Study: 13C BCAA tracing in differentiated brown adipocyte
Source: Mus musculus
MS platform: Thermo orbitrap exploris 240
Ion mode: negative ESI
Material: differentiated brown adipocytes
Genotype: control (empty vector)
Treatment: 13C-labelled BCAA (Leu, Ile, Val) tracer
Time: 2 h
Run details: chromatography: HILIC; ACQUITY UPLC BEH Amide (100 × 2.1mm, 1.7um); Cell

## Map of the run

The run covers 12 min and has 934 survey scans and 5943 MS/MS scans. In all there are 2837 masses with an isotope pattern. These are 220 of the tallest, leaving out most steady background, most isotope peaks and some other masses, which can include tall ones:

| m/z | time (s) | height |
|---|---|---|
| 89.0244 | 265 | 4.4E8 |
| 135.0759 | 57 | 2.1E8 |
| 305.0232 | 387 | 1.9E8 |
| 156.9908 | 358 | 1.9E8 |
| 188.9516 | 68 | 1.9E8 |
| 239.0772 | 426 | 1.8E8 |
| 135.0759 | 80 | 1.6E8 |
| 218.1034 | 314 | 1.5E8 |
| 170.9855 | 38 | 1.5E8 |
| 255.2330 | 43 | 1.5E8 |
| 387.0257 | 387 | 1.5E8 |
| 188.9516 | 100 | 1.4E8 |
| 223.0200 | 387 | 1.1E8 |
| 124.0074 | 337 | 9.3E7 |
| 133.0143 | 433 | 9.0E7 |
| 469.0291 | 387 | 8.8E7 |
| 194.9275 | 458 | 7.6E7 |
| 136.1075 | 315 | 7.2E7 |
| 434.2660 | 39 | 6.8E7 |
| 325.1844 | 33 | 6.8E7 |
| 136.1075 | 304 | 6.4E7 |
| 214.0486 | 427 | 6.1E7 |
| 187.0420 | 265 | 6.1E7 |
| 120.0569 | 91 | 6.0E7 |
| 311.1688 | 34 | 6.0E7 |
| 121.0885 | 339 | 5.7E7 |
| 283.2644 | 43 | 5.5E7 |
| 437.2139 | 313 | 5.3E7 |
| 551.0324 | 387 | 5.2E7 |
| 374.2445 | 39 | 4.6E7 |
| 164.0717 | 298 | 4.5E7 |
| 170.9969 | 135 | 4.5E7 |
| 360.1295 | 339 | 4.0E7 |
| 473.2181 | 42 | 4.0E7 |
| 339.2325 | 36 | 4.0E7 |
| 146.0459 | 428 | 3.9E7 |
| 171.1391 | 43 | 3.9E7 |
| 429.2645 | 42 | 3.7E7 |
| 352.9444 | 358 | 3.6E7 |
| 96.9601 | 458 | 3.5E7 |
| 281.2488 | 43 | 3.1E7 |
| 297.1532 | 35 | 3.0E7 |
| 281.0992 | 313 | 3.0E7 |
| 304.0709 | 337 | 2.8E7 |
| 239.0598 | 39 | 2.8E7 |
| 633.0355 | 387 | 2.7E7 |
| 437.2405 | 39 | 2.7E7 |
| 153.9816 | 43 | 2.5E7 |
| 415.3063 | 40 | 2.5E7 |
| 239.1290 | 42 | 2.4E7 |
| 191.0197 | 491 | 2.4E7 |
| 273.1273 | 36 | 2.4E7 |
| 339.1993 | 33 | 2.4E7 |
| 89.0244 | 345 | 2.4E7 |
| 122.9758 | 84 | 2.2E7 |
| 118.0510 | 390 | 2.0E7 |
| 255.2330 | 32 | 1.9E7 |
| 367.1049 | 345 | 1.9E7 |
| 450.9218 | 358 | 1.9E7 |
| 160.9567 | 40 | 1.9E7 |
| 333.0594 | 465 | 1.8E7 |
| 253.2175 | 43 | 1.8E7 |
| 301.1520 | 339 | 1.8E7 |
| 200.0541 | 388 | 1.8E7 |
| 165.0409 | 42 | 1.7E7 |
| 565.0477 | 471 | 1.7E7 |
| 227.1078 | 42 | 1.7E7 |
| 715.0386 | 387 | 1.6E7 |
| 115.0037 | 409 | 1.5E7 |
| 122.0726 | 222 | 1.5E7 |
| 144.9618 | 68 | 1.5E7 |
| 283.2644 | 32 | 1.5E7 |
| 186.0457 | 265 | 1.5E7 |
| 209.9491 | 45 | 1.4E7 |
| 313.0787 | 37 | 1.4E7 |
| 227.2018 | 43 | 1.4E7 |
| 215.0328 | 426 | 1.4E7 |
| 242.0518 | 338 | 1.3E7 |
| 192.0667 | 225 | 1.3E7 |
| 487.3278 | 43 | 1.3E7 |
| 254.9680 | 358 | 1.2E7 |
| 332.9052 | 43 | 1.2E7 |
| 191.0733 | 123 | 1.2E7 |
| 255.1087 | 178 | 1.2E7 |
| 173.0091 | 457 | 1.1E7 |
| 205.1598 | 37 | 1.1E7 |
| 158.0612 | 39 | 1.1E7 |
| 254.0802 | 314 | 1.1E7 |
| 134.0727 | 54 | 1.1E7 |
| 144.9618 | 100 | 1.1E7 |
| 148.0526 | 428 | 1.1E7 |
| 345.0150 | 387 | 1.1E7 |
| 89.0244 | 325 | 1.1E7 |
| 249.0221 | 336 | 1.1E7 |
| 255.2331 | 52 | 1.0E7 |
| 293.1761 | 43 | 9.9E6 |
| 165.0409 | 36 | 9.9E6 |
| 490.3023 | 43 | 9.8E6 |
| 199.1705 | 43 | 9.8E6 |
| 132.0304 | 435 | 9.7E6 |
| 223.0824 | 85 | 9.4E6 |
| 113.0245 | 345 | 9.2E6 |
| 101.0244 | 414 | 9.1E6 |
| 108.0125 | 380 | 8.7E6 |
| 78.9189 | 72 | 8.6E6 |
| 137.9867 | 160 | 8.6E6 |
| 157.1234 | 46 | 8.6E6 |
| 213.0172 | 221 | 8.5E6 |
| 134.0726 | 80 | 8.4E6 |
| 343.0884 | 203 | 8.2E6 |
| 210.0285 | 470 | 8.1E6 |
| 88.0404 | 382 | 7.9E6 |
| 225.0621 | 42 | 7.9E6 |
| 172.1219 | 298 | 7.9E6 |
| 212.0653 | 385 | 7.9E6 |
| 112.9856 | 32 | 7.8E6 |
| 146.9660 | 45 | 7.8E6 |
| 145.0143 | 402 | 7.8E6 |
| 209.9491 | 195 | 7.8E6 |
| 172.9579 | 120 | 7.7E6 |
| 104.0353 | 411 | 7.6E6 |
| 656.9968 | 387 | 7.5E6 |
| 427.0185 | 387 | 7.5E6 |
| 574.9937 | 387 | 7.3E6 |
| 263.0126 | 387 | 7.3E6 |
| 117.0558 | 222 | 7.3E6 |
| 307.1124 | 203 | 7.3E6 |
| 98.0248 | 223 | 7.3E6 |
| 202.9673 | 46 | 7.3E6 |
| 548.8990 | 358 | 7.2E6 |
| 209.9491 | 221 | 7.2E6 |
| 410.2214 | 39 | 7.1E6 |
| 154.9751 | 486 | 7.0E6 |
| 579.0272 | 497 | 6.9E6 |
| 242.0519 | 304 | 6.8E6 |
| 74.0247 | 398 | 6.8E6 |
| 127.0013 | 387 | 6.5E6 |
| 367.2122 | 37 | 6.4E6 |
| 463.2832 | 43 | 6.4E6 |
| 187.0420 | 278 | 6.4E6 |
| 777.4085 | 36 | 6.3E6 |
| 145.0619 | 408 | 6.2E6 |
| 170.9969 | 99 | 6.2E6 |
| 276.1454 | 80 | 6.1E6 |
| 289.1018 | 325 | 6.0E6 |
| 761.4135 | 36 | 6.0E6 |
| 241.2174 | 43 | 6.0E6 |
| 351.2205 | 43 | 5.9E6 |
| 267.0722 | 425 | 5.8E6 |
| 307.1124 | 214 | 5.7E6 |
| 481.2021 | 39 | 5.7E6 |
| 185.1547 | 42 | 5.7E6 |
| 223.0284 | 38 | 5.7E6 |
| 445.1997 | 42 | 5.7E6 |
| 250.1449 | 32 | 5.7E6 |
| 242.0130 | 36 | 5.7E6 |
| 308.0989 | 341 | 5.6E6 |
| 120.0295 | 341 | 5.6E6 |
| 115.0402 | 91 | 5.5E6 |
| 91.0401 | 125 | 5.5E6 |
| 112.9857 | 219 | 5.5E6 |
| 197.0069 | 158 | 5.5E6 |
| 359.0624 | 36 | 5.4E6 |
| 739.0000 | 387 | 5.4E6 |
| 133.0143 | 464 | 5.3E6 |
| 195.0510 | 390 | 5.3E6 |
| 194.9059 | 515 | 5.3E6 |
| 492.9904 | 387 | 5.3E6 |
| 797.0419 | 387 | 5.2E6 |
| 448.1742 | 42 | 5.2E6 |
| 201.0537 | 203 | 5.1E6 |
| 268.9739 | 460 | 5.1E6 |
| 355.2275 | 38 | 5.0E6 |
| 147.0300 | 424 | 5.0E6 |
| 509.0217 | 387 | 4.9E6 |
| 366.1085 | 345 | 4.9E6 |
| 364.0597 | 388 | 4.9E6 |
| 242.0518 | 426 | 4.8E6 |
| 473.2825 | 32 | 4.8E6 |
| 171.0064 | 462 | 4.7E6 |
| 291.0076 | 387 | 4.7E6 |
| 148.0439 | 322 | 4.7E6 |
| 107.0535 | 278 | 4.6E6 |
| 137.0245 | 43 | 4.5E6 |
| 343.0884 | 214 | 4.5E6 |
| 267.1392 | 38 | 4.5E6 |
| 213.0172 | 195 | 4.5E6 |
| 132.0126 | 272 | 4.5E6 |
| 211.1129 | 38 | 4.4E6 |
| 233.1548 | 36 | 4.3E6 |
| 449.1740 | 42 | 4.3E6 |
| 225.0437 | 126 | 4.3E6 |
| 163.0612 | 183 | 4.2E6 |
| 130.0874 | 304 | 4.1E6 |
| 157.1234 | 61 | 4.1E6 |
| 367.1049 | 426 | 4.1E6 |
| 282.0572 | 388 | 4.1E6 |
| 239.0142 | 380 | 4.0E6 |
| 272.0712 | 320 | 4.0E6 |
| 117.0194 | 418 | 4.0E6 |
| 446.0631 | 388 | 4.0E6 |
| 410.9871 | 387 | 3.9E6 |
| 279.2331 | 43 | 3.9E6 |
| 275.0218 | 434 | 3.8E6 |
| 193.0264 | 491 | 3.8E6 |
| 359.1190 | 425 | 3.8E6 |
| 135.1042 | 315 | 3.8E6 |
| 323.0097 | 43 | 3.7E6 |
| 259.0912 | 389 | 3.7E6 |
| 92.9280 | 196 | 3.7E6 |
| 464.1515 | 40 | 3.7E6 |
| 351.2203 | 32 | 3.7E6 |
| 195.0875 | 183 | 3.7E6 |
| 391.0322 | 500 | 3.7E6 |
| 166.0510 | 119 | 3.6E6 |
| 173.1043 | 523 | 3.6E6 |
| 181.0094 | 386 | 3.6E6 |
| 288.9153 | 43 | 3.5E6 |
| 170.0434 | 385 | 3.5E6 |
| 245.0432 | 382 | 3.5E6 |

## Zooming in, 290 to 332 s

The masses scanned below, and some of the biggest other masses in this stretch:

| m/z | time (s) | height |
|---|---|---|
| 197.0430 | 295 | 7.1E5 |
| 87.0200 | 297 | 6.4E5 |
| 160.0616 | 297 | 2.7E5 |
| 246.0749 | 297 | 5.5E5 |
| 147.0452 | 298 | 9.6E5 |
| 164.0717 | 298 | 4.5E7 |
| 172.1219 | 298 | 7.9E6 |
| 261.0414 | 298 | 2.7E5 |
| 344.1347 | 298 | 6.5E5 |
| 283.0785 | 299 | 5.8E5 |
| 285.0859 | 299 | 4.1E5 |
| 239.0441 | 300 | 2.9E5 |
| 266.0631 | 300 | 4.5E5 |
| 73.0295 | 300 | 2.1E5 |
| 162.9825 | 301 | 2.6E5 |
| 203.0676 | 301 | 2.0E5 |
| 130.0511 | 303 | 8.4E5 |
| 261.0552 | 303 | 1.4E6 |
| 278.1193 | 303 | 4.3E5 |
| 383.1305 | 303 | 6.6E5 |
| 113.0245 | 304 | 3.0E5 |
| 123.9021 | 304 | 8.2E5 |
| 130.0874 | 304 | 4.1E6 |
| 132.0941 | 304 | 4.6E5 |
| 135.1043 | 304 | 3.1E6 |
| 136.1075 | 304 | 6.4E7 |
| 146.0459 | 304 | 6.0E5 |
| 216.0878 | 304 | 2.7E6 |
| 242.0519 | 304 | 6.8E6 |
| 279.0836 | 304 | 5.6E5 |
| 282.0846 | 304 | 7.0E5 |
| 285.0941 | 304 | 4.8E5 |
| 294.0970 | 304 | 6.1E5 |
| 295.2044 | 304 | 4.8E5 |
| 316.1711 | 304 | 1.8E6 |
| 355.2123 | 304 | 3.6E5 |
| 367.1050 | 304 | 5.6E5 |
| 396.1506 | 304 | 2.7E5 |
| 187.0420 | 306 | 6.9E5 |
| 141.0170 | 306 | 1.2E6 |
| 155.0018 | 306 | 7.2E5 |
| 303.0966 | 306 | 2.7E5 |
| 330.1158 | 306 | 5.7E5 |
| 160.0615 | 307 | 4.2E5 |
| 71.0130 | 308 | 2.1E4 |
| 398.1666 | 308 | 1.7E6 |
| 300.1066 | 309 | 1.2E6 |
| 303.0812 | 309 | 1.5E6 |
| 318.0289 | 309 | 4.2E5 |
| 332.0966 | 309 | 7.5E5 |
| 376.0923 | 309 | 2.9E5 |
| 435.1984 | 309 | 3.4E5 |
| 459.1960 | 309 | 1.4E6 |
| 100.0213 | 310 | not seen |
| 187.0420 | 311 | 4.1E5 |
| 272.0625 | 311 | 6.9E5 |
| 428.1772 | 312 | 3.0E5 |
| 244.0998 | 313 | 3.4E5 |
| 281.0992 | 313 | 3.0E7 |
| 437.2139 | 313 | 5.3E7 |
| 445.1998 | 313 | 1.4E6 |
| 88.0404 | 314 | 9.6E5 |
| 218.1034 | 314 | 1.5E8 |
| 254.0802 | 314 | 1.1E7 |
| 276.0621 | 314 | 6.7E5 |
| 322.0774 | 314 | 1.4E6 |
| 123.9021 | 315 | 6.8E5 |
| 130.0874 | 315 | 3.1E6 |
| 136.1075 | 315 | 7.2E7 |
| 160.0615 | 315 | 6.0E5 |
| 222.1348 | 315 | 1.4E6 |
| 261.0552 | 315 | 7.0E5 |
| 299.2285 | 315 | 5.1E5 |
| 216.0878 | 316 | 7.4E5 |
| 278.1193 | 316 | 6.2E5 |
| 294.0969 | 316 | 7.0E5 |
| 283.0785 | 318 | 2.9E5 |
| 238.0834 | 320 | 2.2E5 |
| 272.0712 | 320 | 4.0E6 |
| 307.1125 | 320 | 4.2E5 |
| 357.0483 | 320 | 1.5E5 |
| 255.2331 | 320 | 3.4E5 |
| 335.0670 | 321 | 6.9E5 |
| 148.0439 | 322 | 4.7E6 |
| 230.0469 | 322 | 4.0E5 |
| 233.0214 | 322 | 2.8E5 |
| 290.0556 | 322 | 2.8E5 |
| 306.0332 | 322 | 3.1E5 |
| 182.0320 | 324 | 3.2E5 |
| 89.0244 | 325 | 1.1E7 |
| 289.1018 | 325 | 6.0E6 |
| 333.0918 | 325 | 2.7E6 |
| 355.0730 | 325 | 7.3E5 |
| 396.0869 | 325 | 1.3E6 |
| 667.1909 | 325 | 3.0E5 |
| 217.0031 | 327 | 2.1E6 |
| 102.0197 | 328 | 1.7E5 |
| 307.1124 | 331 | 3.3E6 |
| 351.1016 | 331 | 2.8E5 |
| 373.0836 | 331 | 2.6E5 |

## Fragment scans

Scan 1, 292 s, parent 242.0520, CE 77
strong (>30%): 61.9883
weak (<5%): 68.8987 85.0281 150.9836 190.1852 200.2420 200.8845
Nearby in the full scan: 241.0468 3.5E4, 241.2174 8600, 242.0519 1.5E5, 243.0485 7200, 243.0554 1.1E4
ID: Best ion formula, uncertain: C6H12NO9-. This scan alone may not settle the call. Estimated probability 0.82.

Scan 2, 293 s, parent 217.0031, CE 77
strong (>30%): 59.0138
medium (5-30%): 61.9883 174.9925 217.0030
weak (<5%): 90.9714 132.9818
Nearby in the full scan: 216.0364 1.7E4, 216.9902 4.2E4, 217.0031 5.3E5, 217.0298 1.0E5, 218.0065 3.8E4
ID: Precursor loses C2H2O to 174.9925. Small ions: 59.0138 C2H3O2-. No formula scored well. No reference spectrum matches.

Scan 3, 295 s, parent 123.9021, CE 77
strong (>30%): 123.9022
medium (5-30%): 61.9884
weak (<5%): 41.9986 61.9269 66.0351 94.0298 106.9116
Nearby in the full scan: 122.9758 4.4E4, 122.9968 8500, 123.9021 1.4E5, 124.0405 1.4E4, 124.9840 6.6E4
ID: No formula scored well. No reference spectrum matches.

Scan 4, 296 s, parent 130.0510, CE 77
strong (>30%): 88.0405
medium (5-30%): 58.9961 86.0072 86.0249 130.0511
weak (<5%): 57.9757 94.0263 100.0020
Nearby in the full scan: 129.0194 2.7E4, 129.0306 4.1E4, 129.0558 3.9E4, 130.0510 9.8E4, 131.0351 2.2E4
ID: Tentatively N-acetylalanine, CC(=O)NC(C)C(=O)O (C5H9NO3, [M-H]-). Estimated probability 0.65.
Assigned peaks:
130.0511: C5H8NO3- precursor
88.0405: C3H6NO2- (C2H2O lost)
86.0249: C3H4NO2- (C2H4O lost)
Possible structures for C5H9NO3 [M-H]- (probability):
N-acetylalanine, CC(=O)NC(C)C(=O)O (65%)
something else (35%)

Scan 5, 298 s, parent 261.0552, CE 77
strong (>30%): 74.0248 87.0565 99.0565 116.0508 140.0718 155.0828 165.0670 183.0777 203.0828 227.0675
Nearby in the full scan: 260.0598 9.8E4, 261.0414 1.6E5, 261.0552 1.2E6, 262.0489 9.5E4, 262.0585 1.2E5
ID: C9H13N2O5S-; most likely C9H14N2O5S as [M-H]-. No structure assigned. Estimated probability 0.97. Class: Carboxylic acids and derivatives.
Assigned peaks:
227.0675: C9H11N2O5- (H2S lost)
183.0777: C8H11N2O3- (CH2O2S lost)
165.0670: C8H9N2O2- (CH4O3S lost)
155.0828: C7H11N2O2-
140.0718: C7H10NO2-
116.0508: C8H6N-
99.0565: C4H7N2O-
87.0565: C3H7N2O-
74.0248: C2H4NO2-
Possible structures for C9H14N2O5S [M-H]- (probability):
O=CCCC(=O)NC(CS)C(=O)NCC(=O)O (in silico) (18%)
something else (82%)

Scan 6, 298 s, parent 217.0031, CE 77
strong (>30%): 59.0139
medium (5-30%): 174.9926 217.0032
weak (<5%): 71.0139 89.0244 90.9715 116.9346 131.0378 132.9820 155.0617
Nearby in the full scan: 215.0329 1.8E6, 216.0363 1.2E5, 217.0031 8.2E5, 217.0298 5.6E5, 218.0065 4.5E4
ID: Precursor loses C2H2O to 174.9926. Small ions: 59.0139 C2H3O2-. Formula candidates: C4H11O6P2- 0.20. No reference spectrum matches.

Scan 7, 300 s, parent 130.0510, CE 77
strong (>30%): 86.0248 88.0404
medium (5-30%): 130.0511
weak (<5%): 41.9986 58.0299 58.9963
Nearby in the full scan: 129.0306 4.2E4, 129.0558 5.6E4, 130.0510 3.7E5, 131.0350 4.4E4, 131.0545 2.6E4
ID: Tentatively N-acetylalanine, CC(=O)NC(C)C(=O)O (C5H9NO3, [M-H]-). Estimated probability 0.65.
Assigned peaks:
130.0511: C5H8NO3- precursor
88.0404: C3H6NO2- (C2H2O lost)
86.0248: C3H4NO2- (C2H4O lost)
Possible structures for C5H9NO3 [M-H]- (probability):
N-acetylalanine, CC(=O)NC(C)C(=O)O (65%)
something else (35%)

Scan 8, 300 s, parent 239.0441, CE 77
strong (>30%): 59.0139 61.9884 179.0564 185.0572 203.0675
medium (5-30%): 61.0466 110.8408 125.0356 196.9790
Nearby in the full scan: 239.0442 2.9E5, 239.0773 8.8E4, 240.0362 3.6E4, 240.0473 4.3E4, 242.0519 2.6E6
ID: Precursor loses HCl to 203.0675. Small ions: 125.0356 C5H5N2O2-, 59.0139 C2H3O2-. Formula candidates: C7H12ClN2O5- 0.39. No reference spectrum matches.

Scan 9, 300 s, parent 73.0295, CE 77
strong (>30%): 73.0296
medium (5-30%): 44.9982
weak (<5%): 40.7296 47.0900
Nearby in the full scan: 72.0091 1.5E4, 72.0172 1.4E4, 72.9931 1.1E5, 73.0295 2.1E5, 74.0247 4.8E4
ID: The ion is C3H5O2-. This scan alone may not settle the call. Estimated probability 0.98.
Assigned peaks:
73.0296: C3H5O2- precursor
44.9982: CHO2- (C2H4 lost)
Possible structures for C3H6O2 [M-H]- (probability):
propionate, CCC(=O)O (9%)
Hydroxyacetone, CC(=O)CO (5%)
Methyl acetate, COC(C)=O (3%)
something else (83%)

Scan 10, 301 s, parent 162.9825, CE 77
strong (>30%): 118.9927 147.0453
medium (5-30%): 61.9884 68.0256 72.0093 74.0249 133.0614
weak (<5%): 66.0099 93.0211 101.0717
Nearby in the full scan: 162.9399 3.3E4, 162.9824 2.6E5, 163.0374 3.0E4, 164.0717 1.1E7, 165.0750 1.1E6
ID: Best ion formula, uncertain: C3F5O2-. Estimated probability 0.83.
Assigned peaks:
118.9927: C2F5- (CO2 lost)

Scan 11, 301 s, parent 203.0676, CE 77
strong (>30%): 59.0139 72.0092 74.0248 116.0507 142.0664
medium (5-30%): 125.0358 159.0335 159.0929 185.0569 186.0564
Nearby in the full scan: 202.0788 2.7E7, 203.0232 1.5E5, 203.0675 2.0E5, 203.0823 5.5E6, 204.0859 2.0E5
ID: Best ion formula, uncertain: C7H11N2O5-. The call may need more than this one scan. The spectrum may be mixed.

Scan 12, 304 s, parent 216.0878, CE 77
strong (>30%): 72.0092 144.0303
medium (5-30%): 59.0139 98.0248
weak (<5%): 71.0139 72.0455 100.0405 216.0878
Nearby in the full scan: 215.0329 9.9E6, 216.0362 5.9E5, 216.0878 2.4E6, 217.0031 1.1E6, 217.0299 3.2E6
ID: C9H14NO5-; most likely C9H15NO5 as [M-H]-. No structure assigned. Estimated probability 0.98.
Assigned peaks:
216.0878: C9H14NO5- precursor
144.0303: C5H6NO4- (C4H8O lost)
98.0248: C4H4NO2-
72.0092: C2H2NO2-
59.0139: C2H3O2-

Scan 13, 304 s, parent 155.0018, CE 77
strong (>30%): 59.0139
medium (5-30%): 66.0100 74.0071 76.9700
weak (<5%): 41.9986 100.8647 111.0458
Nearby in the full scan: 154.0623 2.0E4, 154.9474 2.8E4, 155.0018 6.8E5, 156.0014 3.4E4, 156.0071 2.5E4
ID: Best ion formula, uncertain: C3H7O5S-. This scan alone may not settle the call. Estimated probability 0.87.
Assigned peaks:
76.9700: CHO2S- (C2H6O3 lost)
59.0139: C2H3O2- (CH4O3S lost)

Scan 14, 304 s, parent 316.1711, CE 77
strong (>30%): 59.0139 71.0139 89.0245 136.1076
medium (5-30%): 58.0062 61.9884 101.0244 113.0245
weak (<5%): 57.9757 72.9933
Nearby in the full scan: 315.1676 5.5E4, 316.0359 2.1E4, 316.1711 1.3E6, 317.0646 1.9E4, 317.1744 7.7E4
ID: Precursor loses C6H12O6 to 136.1076. Small ions: 113.0245 C5H5O3-, 101.0244 C4H5O3-, 89.0245 C3H5O3-, 71.0139 C3H3O2-, 59.0139 C2H3O2-. No formula scored well. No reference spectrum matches.

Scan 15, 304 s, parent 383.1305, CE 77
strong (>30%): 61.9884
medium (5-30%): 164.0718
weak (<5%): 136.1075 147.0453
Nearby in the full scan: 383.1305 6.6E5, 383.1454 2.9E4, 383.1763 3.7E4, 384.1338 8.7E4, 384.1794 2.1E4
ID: Formula candidates: C13H23N2O11- 0.88. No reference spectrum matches.

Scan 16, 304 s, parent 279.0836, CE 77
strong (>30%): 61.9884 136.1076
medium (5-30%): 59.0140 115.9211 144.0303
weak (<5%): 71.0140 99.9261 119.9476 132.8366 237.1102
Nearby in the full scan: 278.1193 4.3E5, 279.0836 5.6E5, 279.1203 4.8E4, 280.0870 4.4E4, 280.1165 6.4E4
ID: Elutes with scan 12, and together they fit one molecule, C9H15NO5, as [M-H]- there and [M+NO3]- here. So this ion is probably C9H15N2O8-.
Assigned peaks:
144.0303: C5H6NO4-
59.0140: C2H3O2-

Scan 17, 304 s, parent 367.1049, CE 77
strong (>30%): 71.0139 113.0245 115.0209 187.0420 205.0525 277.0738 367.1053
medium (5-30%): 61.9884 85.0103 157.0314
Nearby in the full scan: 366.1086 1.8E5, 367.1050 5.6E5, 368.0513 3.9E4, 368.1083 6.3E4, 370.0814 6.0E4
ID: Precursor loses C6H10O5 to 205.0525, C6H12O6 to 187.0420. Small ions: 113.0245 C5H5O3-, 71.0139 C3H3O2-. No formula scored well. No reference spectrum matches.

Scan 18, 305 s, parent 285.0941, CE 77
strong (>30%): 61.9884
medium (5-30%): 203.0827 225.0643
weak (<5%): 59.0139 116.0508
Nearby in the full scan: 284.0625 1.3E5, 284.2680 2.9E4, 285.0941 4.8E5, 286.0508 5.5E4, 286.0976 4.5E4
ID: Formula candidates: C8H17N2O9- 0.69. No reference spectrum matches.

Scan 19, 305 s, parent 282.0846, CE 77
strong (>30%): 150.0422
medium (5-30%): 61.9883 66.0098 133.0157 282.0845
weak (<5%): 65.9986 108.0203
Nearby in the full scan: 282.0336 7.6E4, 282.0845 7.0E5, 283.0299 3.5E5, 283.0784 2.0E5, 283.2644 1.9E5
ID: [M-H]- of Guanosine (C10H13N5O5); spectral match. Nc1nc(=O)c2ncn(C3OC(CO)C(O)C3O)c2[nH]1.
Assigned peaks:
282.0845: C10H12N5O5- precursor
150.0422: C5H4N5O- (*n1cnc2c(=O)nc(N)[nH]c21)
108.0203: C4H2N3O-

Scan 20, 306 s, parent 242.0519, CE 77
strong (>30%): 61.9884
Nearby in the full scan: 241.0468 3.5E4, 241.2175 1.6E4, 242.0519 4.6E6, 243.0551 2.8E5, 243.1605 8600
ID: Best ion formula, uncertain: C6H12NO9-. This scan alone may not settle the call. Estimated probability 0.82.

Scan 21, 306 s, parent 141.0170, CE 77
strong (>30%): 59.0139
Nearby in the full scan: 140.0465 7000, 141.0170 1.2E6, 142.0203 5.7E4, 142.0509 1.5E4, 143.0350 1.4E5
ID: The ion is C4H6NaO4-. Another ion of the same compound would help confirm this. Estimated probability 0.98.
Assigned peaks:
59.0139: C2H3O2- (C2H3NaO2 lost)

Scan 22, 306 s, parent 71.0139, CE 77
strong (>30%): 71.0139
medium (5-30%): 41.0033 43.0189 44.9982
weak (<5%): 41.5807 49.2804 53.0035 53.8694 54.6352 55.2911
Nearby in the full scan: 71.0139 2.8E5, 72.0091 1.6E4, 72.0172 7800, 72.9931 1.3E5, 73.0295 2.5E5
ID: The ion is C3H3O2-. May be an in-source fragment. Estimated probability 0.99.
Assigned peaks:
71.0139: C3H3O2- precursor
53.0035: C3HO- (H2O lost)
44.9982: CHO2- (C2H2 lost)
43.0189: C2H3O- (CO lost)
41.0033: C2HO- (CH2O lost)

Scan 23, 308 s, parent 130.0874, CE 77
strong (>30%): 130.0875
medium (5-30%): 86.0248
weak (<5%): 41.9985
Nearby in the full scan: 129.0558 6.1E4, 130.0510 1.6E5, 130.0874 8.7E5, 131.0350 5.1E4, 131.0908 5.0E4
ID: C6H12NO2-; most likely C6H13NO2 as [M-H]-. No structure assigned. Estimated probability 0.99.
Assigned peaks:
130.0875: C6H12NO2- precursor
86.0248: C3H4NO2- (C3H8 lost)
41.9985: CNO- (C5H12O lost)

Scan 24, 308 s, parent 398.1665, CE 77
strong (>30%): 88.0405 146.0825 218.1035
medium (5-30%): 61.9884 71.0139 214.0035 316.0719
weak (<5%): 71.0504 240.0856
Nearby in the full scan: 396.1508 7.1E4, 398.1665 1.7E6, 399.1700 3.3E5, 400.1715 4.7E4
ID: Best ion formula, uncertain: C15H28NO11-. Estimated probability 0.58.
Assigned peaks:
218.1035: C9H16NO5-
146.0825: C6H12NO3-
88.0405: C3H6NO2-
71.0139: C3H3O2-

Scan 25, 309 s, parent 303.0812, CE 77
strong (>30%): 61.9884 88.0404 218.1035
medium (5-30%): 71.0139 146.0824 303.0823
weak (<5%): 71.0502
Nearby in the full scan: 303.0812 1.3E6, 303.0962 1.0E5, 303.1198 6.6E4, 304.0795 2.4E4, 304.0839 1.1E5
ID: The ion is C9H16N2NaO8-. Another ion of the same compound would help confirm this. Estimated probability 0.94.
Assigned peaks:
303.0823: C9H16N2NaO8- precursor
146.0824: C6H12NO3-
88.0404: C3H6NO2-
71.0139: C3H3O2-

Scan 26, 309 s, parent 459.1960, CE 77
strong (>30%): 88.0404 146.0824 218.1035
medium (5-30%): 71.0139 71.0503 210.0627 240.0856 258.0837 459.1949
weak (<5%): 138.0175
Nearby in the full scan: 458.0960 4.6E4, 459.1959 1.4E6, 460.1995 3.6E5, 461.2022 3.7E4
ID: The ion is C18H32N2NaO10-. Another ion of the same compound would help confirm this. Estimated probability 0.98.
Assigned peaks:
459.1949: C18H32N2NaO10- precursor
258.0837: C7H16NO9-
240.0856: C9H15NNaO5-
218.1035: C9H16NO5-
210.0627: C6H12NO7-
146.0824: C6H12NO3-
138.0175: C4H5NNaO3-
88.0404: C3H6NO2-
71.0503: C4H7O-
71.0139: C3H3O2-

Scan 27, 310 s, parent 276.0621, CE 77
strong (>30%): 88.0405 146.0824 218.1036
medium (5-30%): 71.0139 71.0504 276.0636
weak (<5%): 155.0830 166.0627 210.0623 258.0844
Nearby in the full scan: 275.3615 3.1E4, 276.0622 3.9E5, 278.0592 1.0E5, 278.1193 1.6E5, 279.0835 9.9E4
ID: The ion is C9H16ClNNaO5-. Another ion of the same compound would help confirm this. Estimated probability 0.98.
Assigned peaks:
276.0636: C9H16ClNNaO5- precursor
218.1036: C9H16NO5- (ClNa lost)
146.0824: C6H12NO3-
88.0405: C3H6NO2-
71.0504: C4H7O-
71.0139: C3H3O2-

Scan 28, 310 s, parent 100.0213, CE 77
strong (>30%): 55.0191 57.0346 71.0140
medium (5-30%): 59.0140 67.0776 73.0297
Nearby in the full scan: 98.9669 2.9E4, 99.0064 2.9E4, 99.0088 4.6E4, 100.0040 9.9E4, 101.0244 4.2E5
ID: No formula scored well. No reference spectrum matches.

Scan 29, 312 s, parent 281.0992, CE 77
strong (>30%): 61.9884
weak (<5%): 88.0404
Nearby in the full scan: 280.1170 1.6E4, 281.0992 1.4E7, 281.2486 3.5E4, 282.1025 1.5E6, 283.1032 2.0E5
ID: The ion is C9H17N2O8-. Estimated probability 0.96.

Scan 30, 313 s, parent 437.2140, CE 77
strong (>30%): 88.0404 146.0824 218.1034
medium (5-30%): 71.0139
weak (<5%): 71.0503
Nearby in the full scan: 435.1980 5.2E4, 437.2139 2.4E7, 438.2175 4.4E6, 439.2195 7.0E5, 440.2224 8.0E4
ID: The ion is C18H33N2O10-. Estimated probability 1.00.
Assigned peaks:
218.1034: C9H16NO5-
146.0824: C6H12NO3-
88.0404: C3H6NO2-
71.0139: C3H3O2-

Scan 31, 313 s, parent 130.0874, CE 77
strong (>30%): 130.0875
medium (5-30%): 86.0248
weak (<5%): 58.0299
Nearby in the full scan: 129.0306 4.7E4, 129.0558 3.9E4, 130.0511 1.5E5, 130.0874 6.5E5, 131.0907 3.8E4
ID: C6H12NO2-; most likely C6H13NO2 as [M-H]-. No structure assigned. Estimated probability 0.86.
Assigned peaks:
130.0875: C6H12NO2- precursor
86.0248: C3H4NO2- (C3H8 lost)
58.0299: C2H4NO- (C4H8O lost)

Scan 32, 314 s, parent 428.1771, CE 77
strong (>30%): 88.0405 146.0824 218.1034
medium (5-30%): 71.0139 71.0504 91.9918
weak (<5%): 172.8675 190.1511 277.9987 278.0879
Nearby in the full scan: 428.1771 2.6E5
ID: Best ion formula, uncertain: C16H30NO12-. Estimated probability 0.84.
Assigned peaks:
278.0879: C10H16NO8-
218.1034: C9H16NO5-
146.0824: C6H12NO3-
88.0405: C3H6NO2-
71.0504: C4H7O-
71.0139: C3H3O2-

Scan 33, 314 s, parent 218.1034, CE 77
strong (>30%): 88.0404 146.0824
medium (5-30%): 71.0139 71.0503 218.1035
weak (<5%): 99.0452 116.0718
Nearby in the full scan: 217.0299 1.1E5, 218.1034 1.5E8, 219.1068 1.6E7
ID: Level 2: pantothenic acid | C9H17NO5 | [M-H]- | OC(C(=O)NCCC(=O)O)C(C)(C)CO.
Assigned peaks:
218.1035: C9H16NO5- precursor
146.0824: C6H12NO3- (*NC(=O)C(O)C(C)(C)CO)
116.0718: C5H10NO2-
99.0452: C5H7O2-
88.0404: C3H6NO2-
71.0503: C4H7O- (*C(C)(C)CO)
71.0139: C3H3O2-

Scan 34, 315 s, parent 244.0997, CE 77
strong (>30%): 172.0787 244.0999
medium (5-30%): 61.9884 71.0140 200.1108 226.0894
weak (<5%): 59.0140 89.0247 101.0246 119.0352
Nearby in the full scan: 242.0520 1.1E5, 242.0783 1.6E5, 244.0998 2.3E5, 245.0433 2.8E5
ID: Precursor loses H2O to 226.0894, CO2 to 200.1108. Small ions: 71.0140 C3H3O2-. No formula scored well. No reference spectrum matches.

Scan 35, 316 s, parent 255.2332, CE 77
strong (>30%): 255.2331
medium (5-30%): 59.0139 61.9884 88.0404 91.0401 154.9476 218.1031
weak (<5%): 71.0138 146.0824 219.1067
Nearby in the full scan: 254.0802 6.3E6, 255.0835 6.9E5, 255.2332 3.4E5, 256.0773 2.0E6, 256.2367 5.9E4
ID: Best ion formula, uncertain: C16H31O2-. The spectrum may be mixed.

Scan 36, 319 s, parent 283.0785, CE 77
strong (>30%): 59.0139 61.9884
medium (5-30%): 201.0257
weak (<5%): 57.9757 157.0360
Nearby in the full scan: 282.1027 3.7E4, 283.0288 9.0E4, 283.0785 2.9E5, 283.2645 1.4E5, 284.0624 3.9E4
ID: Small ions: 59.0139 C2H3O2-. Formula candidates: C8H15N2O9- 0.85. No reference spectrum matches.

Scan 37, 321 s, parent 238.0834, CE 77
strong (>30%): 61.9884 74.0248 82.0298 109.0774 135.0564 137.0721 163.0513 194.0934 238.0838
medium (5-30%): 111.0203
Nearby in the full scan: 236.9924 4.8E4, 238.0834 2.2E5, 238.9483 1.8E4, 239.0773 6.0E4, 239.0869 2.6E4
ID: The ion is C10H12N3O4-. Estimated probability 0.97.
Assigned peaks:
238.0838: C10H12N3O4- precursor
194.0934: C9H12N3O2- (CO2 lost)
163.0513: C8H7N2O2- (C2H5NO2 lost)
137.0721: C7H9N2O-
135.0564: C7H7N2O-
111.0203: C4H3N2O2-
109.0774: C6H9N2-
82.0298: C4H4NO-
74.0248: C2H4NO2-

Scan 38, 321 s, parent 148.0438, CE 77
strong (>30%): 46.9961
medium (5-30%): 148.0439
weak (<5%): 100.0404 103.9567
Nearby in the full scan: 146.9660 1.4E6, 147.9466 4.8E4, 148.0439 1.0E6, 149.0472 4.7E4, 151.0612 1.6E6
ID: The ion is C5H10NO2S-. Estimated probability 1.00. Class: Carboxylic acids and derivatives.
Assigned peaks:
148.0439: C5H10NO2S- precursor
46.9961: CH3S-

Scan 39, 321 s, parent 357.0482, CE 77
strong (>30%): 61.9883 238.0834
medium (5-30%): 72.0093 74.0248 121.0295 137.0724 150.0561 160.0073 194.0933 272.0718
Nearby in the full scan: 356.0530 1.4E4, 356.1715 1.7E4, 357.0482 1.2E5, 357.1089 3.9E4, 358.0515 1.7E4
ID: Small ions: 137.0724 C7H9N2O-, 74.0248 C2H4NO2-, 72.0093 C2H2NO2-. No formula scored well. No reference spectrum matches.

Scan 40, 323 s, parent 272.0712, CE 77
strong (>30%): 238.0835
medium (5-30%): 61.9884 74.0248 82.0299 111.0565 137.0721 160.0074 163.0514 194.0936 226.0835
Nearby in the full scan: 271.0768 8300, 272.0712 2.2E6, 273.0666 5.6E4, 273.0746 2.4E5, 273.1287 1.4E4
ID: The ion is C10H14N3O4S-. Estimated probability 0.99. Class: Carboxylic acids and derivatives.
Assigned peaks:
238.0835: C10H12N3O4- (H2S lost)
226.0835: C9H12N3O4- (CH2S lost)
194.0936: C9H12N3O2- (CH2O2S lost)
163.0514: C8H7N2O2-
160.0074: C5H6NO3S-
137.0721: C7H9N2O-
111.0565: C5H7N2O-
82.0299: C4H4NO-
74.0248: C2H4NO2-

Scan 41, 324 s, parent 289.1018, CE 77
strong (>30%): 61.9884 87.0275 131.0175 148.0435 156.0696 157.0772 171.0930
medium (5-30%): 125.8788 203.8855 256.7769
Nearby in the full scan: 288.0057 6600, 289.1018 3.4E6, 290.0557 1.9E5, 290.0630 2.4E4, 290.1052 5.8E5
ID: Best ion formula, uncertain: C15H17N2O2S-. Another ion of the same compound would help confirm this. Estimated probability 0.89.
Assigned peaks:
171.0930: C11H11N2-
157.0772: C10H9N2-
156.0696: C10H8N2-•
148.0435: C5H10NO2S-
131.0175: C5H7O2S-
87.0275: C4H7S-

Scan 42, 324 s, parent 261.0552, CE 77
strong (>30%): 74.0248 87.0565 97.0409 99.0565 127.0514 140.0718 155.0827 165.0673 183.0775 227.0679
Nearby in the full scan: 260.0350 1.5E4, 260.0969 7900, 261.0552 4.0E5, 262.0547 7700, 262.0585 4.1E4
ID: The ion is C9H13N2O5S-. Estimated probability 1.00.
Assigned peaks:
227.0679: C9H11N2O5- (H2S lost)
183.0775: C8H11N2O3- (CH2O2S lost)
165.0673: C8H9N2O2- (CH4O3S lost)
155.0827: C7H11N2O2-
140.0718: C7H10NO2-
127.0514: C5H7N2O2-
99.0565: C4H7N2O-
97.0409: C4H5N2O-
87.0565: C3H7N2O-
74.0248: C2H4NO2-

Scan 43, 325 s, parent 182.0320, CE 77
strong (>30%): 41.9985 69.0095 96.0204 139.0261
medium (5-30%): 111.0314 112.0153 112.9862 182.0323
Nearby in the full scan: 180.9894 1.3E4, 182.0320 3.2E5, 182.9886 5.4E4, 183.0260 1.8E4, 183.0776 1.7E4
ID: The ion is C5H4N5O3-. Estimated probability 1.00.
Assigned peaks:
182.0323: C5H4N5O3- precursor
139.0261: C4H3N4O2- (HNCO lost)
112.0153: C3H2N3O2- (C2H2N2O lost)
96.0204: C3H2N3O- (C2H2N2O2 lost)
69.0095: C2HN2O-
41.9985: CNO-

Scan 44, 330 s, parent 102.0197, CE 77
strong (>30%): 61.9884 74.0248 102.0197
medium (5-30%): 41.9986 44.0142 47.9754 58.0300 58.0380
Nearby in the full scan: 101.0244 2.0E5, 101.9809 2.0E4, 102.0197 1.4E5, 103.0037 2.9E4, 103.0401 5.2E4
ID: The ion is C3H4NO3-. Estimated probability 1.00.
Assigned peaks:
102.0197: C3H4NO3- precursor
74.0248: C2H4NO2- (CO lost)
58.0300: C2H4NO- (CO2 lost)
44.0142: CH2NO- (C2H2O2 lost)
41.9986: CNO- (C2H4O2 lost)

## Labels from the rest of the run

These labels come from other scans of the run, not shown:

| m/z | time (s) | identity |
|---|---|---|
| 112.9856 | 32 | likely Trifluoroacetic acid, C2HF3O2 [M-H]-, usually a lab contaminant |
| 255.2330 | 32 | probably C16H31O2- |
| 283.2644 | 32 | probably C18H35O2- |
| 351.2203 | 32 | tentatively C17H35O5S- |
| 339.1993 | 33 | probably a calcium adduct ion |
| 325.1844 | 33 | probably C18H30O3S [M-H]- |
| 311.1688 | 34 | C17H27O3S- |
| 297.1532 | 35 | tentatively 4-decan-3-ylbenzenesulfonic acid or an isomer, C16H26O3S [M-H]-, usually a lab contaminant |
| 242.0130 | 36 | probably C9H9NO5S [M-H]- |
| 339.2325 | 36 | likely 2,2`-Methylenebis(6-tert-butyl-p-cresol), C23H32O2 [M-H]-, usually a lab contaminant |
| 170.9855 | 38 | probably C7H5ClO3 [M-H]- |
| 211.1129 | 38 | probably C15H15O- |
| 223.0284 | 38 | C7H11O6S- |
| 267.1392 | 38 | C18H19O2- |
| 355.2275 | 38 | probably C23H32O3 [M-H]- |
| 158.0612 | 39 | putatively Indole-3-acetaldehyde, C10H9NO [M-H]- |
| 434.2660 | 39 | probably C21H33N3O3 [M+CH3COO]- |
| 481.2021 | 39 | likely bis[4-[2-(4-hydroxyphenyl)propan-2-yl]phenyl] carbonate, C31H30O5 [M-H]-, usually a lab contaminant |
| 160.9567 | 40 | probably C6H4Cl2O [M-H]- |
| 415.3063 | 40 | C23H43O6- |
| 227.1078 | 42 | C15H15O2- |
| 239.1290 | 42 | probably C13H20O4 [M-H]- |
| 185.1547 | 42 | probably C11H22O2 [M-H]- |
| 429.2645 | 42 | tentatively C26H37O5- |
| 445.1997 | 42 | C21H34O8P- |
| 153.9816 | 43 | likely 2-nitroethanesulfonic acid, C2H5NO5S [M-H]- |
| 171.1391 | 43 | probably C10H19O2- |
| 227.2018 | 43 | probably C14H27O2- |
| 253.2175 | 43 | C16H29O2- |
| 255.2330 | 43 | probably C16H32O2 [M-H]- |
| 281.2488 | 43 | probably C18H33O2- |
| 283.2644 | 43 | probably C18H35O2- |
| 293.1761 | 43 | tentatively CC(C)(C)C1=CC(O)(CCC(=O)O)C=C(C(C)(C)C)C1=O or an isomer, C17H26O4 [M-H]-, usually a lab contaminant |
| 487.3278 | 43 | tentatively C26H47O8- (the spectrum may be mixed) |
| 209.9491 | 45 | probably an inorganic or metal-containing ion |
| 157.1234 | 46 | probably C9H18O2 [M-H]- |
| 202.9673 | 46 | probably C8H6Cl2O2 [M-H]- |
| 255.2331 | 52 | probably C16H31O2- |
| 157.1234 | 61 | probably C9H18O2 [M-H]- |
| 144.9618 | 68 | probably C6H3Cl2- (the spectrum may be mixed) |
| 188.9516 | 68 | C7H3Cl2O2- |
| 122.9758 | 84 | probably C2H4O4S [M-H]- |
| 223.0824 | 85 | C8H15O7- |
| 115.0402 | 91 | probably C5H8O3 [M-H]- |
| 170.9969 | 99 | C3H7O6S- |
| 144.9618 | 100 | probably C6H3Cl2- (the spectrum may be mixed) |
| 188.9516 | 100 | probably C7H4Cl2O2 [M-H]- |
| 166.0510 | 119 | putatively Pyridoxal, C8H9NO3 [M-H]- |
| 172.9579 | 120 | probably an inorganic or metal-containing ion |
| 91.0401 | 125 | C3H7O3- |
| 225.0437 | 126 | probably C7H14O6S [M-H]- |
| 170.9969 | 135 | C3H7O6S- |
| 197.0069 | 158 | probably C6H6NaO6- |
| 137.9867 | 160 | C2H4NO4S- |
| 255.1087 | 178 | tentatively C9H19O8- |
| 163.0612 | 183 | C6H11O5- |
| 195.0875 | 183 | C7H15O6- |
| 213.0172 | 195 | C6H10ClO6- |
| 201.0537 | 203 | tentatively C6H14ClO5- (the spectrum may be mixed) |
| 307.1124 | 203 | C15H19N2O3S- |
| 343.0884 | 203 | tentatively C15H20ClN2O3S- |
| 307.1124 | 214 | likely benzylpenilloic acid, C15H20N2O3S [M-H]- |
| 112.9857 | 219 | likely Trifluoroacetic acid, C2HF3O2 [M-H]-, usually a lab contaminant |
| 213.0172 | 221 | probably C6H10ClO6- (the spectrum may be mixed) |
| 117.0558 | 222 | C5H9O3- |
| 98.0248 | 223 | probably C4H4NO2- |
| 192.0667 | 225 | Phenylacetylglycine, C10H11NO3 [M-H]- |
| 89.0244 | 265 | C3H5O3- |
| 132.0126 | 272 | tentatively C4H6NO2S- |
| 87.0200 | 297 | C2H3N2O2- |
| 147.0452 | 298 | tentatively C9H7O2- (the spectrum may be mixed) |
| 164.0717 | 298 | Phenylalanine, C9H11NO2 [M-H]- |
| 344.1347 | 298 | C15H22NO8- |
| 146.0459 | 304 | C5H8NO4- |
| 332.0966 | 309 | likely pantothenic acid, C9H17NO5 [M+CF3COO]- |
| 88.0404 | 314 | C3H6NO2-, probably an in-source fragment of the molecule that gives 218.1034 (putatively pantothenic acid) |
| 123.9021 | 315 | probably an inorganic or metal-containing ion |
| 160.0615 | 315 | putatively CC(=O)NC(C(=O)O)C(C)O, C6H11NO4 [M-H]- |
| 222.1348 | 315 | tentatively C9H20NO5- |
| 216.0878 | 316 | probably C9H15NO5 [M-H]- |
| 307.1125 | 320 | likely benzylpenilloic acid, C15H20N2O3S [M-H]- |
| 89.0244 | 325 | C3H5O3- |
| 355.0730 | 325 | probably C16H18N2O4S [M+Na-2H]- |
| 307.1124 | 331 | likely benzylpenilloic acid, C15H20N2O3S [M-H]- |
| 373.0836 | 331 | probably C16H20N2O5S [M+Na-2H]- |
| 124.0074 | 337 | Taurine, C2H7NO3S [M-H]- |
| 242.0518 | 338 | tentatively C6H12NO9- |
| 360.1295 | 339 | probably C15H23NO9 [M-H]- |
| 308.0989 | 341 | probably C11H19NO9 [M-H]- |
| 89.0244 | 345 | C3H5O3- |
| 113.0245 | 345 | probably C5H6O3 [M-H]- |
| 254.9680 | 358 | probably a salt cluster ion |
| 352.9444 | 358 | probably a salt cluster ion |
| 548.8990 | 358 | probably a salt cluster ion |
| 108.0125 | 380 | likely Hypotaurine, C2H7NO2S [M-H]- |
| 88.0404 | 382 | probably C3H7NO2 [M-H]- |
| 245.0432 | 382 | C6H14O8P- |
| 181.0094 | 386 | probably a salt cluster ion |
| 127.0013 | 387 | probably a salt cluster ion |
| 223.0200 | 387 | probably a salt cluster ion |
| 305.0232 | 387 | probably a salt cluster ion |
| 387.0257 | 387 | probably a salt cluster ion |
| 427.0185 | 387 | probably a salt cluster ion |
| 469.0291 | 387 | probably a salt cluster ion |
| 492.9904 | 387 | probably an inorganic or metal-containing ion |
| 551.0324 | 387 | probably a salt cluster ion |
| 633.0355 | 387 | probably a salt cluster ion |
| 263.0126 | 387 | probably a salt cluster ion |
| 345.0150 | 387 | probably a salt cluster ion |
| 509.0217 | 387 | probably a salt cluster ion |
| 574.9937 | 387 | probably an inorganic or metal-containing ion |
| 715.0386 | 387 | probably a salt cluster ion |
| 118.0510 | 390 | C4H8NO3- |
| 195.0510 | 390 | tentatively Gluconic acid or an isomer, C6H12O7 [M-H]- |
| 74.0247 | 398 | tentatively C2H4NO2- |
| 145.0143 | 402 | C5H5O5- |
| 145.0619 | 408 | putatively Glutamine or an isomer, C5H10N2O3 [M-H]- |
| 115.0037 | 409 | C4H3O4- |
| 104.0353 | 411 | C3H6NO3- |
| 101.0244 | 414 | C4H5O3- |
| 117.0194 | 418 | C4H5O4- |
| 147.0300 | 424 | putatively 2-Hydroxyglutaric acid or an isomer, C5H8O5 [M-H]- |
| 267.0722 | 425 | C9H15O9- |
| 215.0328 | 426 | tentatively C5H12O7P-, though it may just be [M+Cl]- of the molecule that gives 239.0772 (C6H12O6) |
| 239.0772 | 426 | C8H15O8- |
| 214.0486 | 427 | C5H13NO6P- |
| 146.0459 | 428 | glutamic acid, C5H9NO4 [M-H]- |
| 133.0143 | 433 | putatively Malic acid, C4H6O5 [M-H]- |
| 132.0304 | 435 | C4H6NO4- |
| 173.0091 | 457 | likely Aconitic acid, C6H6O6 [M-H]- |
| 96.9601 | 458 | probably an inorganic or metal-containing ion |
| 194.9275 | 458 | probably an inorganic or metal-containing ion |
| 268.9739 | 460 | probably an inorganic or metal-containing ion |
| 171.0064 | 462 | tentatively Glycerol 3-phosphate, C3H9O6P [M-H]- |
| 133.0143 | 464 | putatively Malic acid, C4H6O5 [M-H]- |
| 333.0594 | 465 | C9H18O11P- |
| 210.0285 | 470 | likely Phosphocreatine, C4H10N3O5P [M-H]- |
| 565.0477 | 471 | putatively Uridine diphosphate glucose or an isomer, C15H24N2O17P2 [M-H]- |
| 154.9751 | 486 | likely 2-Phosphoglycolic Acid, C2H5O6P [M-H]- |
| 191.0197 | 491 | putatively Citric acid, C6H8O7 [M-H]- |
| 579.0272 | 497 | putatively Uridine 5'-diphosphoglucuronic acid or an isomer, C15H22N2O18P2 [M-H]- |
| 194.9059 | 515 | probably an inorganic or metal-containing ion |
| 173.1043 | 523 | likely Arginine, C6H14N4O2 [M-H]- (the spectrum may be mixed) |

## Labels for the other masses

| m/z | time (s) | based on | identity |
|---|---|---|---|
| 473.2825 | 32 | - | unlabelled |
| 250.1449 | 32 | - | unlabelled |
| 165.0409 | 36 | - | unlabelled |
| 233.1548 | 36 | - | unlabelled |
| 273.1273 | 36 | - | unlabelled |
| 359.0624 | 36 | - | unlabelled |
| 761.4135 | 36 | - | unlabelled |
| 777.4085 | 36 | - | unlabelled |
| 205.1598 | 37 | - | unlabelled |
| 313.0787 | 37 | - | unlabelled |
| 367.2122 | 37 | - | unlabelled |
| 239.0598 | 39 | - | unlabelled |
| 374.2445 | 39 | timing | probably [M-H]- of the molecule that gives 434.2660 (C21H33N3O3) |
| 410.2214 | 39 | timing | probably [M+Cl]- of the molecule that gives 434.2660 (C21H33N3O3) |
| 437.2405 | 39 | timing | probably [M+NO3]- of the molecule that gives 434.2660 (C21H33N3O3) |
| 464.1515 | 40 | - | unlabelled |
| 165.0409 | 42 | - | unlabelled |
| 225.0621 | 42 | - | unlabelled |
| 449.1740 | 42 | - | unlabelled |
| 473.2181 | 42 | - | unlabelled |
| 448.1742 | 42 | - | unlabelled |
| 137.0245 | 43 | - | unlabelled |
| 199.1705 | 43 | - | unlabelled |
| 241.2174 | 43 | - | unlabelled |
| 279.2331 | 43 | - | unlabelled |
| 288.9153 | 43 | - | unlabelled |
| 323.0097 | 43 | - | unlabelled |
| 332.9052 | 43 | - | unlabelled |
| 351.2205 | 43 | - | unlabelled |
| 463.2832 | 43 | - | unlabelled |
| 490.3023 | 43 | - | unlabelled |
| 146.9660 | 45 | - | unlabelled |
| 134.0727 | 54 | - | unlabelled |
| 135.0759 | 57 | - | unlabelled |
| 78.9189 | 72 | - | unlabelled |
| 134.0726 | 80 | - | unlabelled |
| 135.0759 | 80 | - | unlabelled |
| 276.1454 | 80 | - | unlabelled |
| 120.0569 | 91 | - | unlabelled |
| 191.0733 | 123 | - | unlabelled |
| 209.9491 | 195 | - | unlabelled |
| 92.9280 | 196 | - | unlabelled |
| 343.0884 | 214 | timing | probably [M+Cl]- of the molecule that gives 307.1124 (likely benzylpenilloic acid) |
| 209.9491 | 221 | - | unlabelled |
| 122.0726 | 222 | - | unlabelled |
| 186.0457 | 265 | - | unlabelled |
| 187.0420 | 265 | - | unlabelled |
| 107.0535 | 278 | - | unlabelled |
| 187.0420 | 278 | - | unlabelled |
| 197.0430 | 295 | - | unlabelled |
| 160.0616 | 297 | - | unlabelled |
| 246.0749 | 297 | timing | probably [M-H+CH3COONa]- of the molecule that gives 164.0717 (Phenylalanine) |
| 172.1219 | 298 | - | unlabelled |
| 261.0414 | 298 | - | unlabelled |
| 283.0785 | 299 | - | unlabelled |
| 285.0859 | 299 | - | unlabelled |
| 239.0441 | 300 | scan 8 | unlabelled |
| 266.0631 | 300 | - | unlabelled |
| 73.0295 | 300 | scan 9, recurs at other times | probably C3H5O2- (perhaps background, or a peak's tail) |
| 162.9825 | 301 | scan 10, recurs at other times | tentatively C3F5O2- (perhaps background, or a peak's tail) |
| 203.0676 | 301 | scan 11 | tentatively C7H11N2O5- (the spectrum may be mixed) |
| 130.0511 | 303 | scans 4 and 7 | tentatively N-acetylalanine, C5H9NO3 [M-H]- |
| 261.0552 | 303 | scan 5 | probably C9H14N2O5S [M-H]- |
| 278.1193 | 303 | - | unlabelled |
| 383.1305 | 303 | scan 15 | unlabelled |
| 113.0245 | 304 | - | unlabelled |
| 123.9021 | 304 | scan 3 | unlabelled |
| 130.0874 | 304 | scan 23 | probably C6H13NO2 [M-H]- |
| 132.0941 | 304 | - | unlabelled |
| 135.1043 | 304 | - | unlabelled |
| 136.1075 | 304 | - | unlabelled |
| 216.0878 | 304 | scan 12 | probably C9H15NO5 [M-H]- |
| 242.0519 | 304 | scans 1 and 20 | tentatively C6H12NO9- |
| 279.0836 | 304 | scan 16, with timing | probably [M+NO3]- of the molecule that gives 216.0878 (C9H15NO5) |
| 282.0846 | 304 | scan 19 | putatively Guanosine, C10H13N5O5 [M-H]- |
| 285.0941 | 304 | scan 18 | unlabelled |
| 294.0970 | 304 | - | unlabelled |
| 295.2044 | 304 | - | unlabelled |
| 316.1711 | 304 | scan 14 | unlabelled |
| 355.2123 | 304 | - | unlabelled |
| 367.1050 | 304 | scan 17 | unlabelled |
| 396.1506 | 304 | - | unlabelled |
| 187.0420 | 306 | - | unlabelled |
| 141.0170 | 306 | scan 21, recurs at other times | probably C4H6NaO4- (perhaps background, or a peak's tail) |
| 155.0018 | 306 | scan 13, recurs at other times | tentatively C3H7O5S- (perhaps background, or a peak's tail) |
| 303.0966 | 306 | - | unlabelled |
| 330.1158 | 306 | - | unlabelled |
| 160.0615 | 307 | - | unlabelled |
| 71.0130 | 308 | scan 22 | C3H3O2- |
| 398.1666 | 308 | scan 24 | tentatively C15H28NO11- |
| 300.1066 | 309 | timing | probably [M-H+CH3COONa]- of the molecule that gives 332.0966 (likely pantothenic acid) |
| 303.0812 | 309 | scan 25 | probably C9H16N2NaO8- |
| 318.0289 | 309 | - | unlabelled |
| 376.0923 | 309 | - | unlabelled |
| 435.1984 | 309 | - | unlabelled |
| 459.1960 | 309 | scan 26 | probably C18H32N2NaO10- |
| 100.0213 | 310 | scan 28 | unlabelled |
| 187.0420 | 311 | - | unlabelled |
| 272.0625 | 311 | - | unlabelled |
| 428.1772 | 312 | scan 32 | tentatively C16H30NO12- |
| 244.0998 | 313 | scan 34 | unlabelled |
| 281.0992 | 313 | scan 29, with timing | probably [M+NO3]- of the molecule that gives 218.1034 (putatively pantothenic acid) |
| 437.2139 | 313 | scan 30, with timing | probably [2M-H]- of the molecule that gives 218.1034 (putatively pantothenic acid) |
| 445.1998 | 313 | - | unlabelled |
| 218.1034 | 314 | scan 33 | putatively pantothenic acid, C9H17NO5 [M-H]- |
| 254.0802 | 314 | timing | probably [M+Cl]- of the molecule that gives 218.1034 (putatively pantothenic acid) |
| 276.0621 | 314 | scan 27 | probably C9H16ClNNaO5- |
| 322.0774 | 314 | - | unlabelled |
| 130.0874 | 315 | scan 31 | probably C6H13NO2 [M-H]- |
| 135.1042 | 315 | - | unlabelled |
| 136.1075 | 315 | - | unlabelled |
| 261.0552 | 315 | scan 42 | C9H13N2O5S- |
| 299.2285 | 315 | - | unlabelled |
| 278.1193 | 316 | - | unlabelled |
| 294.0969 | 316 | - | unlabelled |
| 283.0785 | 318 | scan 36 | unlabelled |
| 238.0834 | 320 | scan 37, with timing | C10H12N3O4-, probably an in-source fragment of the molecule that gives 272.0712 (C10H14N3O4S-) |
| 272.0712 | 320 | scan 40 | C10H14N3O4S- |
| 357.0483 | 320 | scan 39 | unlabelled |
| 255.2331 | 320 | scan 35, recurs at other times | tentatively C16H31O2- (the spectrum may be mixed) (perhaps background, or a peak's tail) |
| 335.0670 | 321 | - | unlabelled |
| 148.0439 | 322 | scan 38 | C5H10NO2S- |
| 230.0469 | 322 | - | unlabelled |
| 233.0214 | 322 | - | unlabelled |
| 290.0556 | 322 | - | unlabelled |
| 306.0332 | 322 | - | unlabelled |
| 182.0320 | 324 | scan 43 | C5H4N5O3- |
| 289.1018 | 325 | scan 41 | tentatively C15H17N2O2S- |
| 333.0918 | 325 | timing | probably [M-H]- of the molecule that gives 355.0730 (C16H18N2O4S) |
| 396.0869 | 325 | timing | probably [M+NO3]- of the molecule that gives 355.0730 (C16H18N2O4S) |
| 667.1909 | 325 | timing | probably [2M-H]- of the molecule that gives 355.0730 (C16H18N2O4S) |
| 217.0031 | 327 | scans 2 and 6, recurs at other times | unlabelled (perhaps background, or a peak's tail) |
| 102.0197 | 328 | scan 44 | C3H4NO3- |
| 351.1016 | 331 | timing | probably [M-H]- of the molecule that gives 373.0836 (C16H20N2O5S) |
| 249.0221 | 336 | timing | probably [2M-H]- of the molecule that gives 124.0074 (Taurine) |
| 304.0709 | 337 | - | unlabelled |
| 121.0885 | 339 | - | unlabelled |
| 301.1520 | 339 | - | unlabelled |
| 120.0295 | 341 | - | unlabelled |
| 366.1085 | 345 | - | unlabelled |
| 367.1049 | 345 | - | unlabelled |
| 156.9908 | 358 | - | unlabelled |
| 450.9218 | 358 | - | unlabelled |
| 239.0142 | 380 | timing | probably [2M+Na-2H]- of the molecule that gives 108.0125 (likely Hypotaurine) |
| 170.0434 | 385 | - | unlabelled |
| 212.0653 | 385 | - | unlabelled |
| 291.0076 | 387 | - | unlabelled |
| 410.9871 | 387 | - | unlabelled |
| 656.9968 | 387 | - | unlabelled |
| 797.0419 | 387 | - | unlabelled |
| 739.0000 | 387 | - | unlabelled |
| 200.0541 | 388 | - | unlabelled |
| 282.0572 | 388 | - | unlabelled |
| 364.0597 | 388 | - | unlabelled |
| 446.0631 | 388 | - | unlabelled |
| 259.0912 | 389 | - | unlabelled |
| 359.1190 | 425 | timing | probably [2M-H]- of the molecule that gives 239.0772 (C6H12O6) |
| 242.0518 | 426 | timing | probably [M+NO3]- of the molecule that gives 239.0772 (C6H12O6) |
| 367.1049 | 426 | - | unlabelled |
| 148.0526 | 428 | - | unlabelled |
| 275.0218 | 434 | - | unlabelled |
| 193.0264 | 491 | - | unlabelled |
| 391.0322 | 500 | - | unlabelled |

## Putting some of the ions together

- At 39 s, 4 masses probably come from one molecule, C21H33N3O3: 434.2660 [M+CH3COO]-, 374.2445 [M-H]-, 410.2214 [M+Cl]- and 437.2405 [M+NO3]-.
- At 214 s, 2 masses probably come from one molecule, likely benzylpenilloic acid (C15H20N2O3S): 307.1124 [M-H]- and 343.0884 [M+Cl]-.
- At 298 s, 2 masses probably come from one molecule, Phenylalanine (C9H11NO2): 164.0717 [M-H]- and 246.0749 [M-H+CH3COONa]-.
- At 304 s, 2 masses probably come from one molecule, C9H15NO5: 216.0878 [M-H]- and 279.0836 [M+NO3]-.
- At 309 s, 2 masses probably come from one molecule, likely pantothenic acid (C9H17NO5): 332.0966 [M+CF3COO]- and 300.1066 [M-H+CH3COONa]-.
- At 314 s, 5 masses probably come from one molecule, putatively pantothenic acid (C9H17NO5): 218.1034 [M-H]-, 254.0802 [M+Cl]-, 281.0992 [M+NO3]-, 437.2139 [2M-H]- and 88.0404 fragment.
- At 325 s, 4 masses probably come from one molecule, C16H18N2O4S: 355.0730 [M+Na-2H]-, 333.0918 [M-H]-, 396.0869 [M+NO3]- and 667.1909 [2M-H]-.
- At 331 s, 2 masses probably come from one molecule, C16H20N2O5S: 373.0836 [M+Na-2H]- and 351.1016 [M-H]-.
- At 337 s, 2 masses probably come from one molecule, Taurine (C2H7NO3S): 124.0074 [M-H]- and 249.0221 [2M-H]-.
- At 380 s, 2 masses probably come from one molecule, likely Hypotaurine (C2H7NO2S): 108.0125 [M-H]- and 239.0142 [2M+Na-2H]-.
- At 426 s, 3 masses probably come from one molecule, C6H12O6: 239.0772 [M+CH3COO]-, 242.0518 [M+NO3]- and 359.1190 [2M-H]-.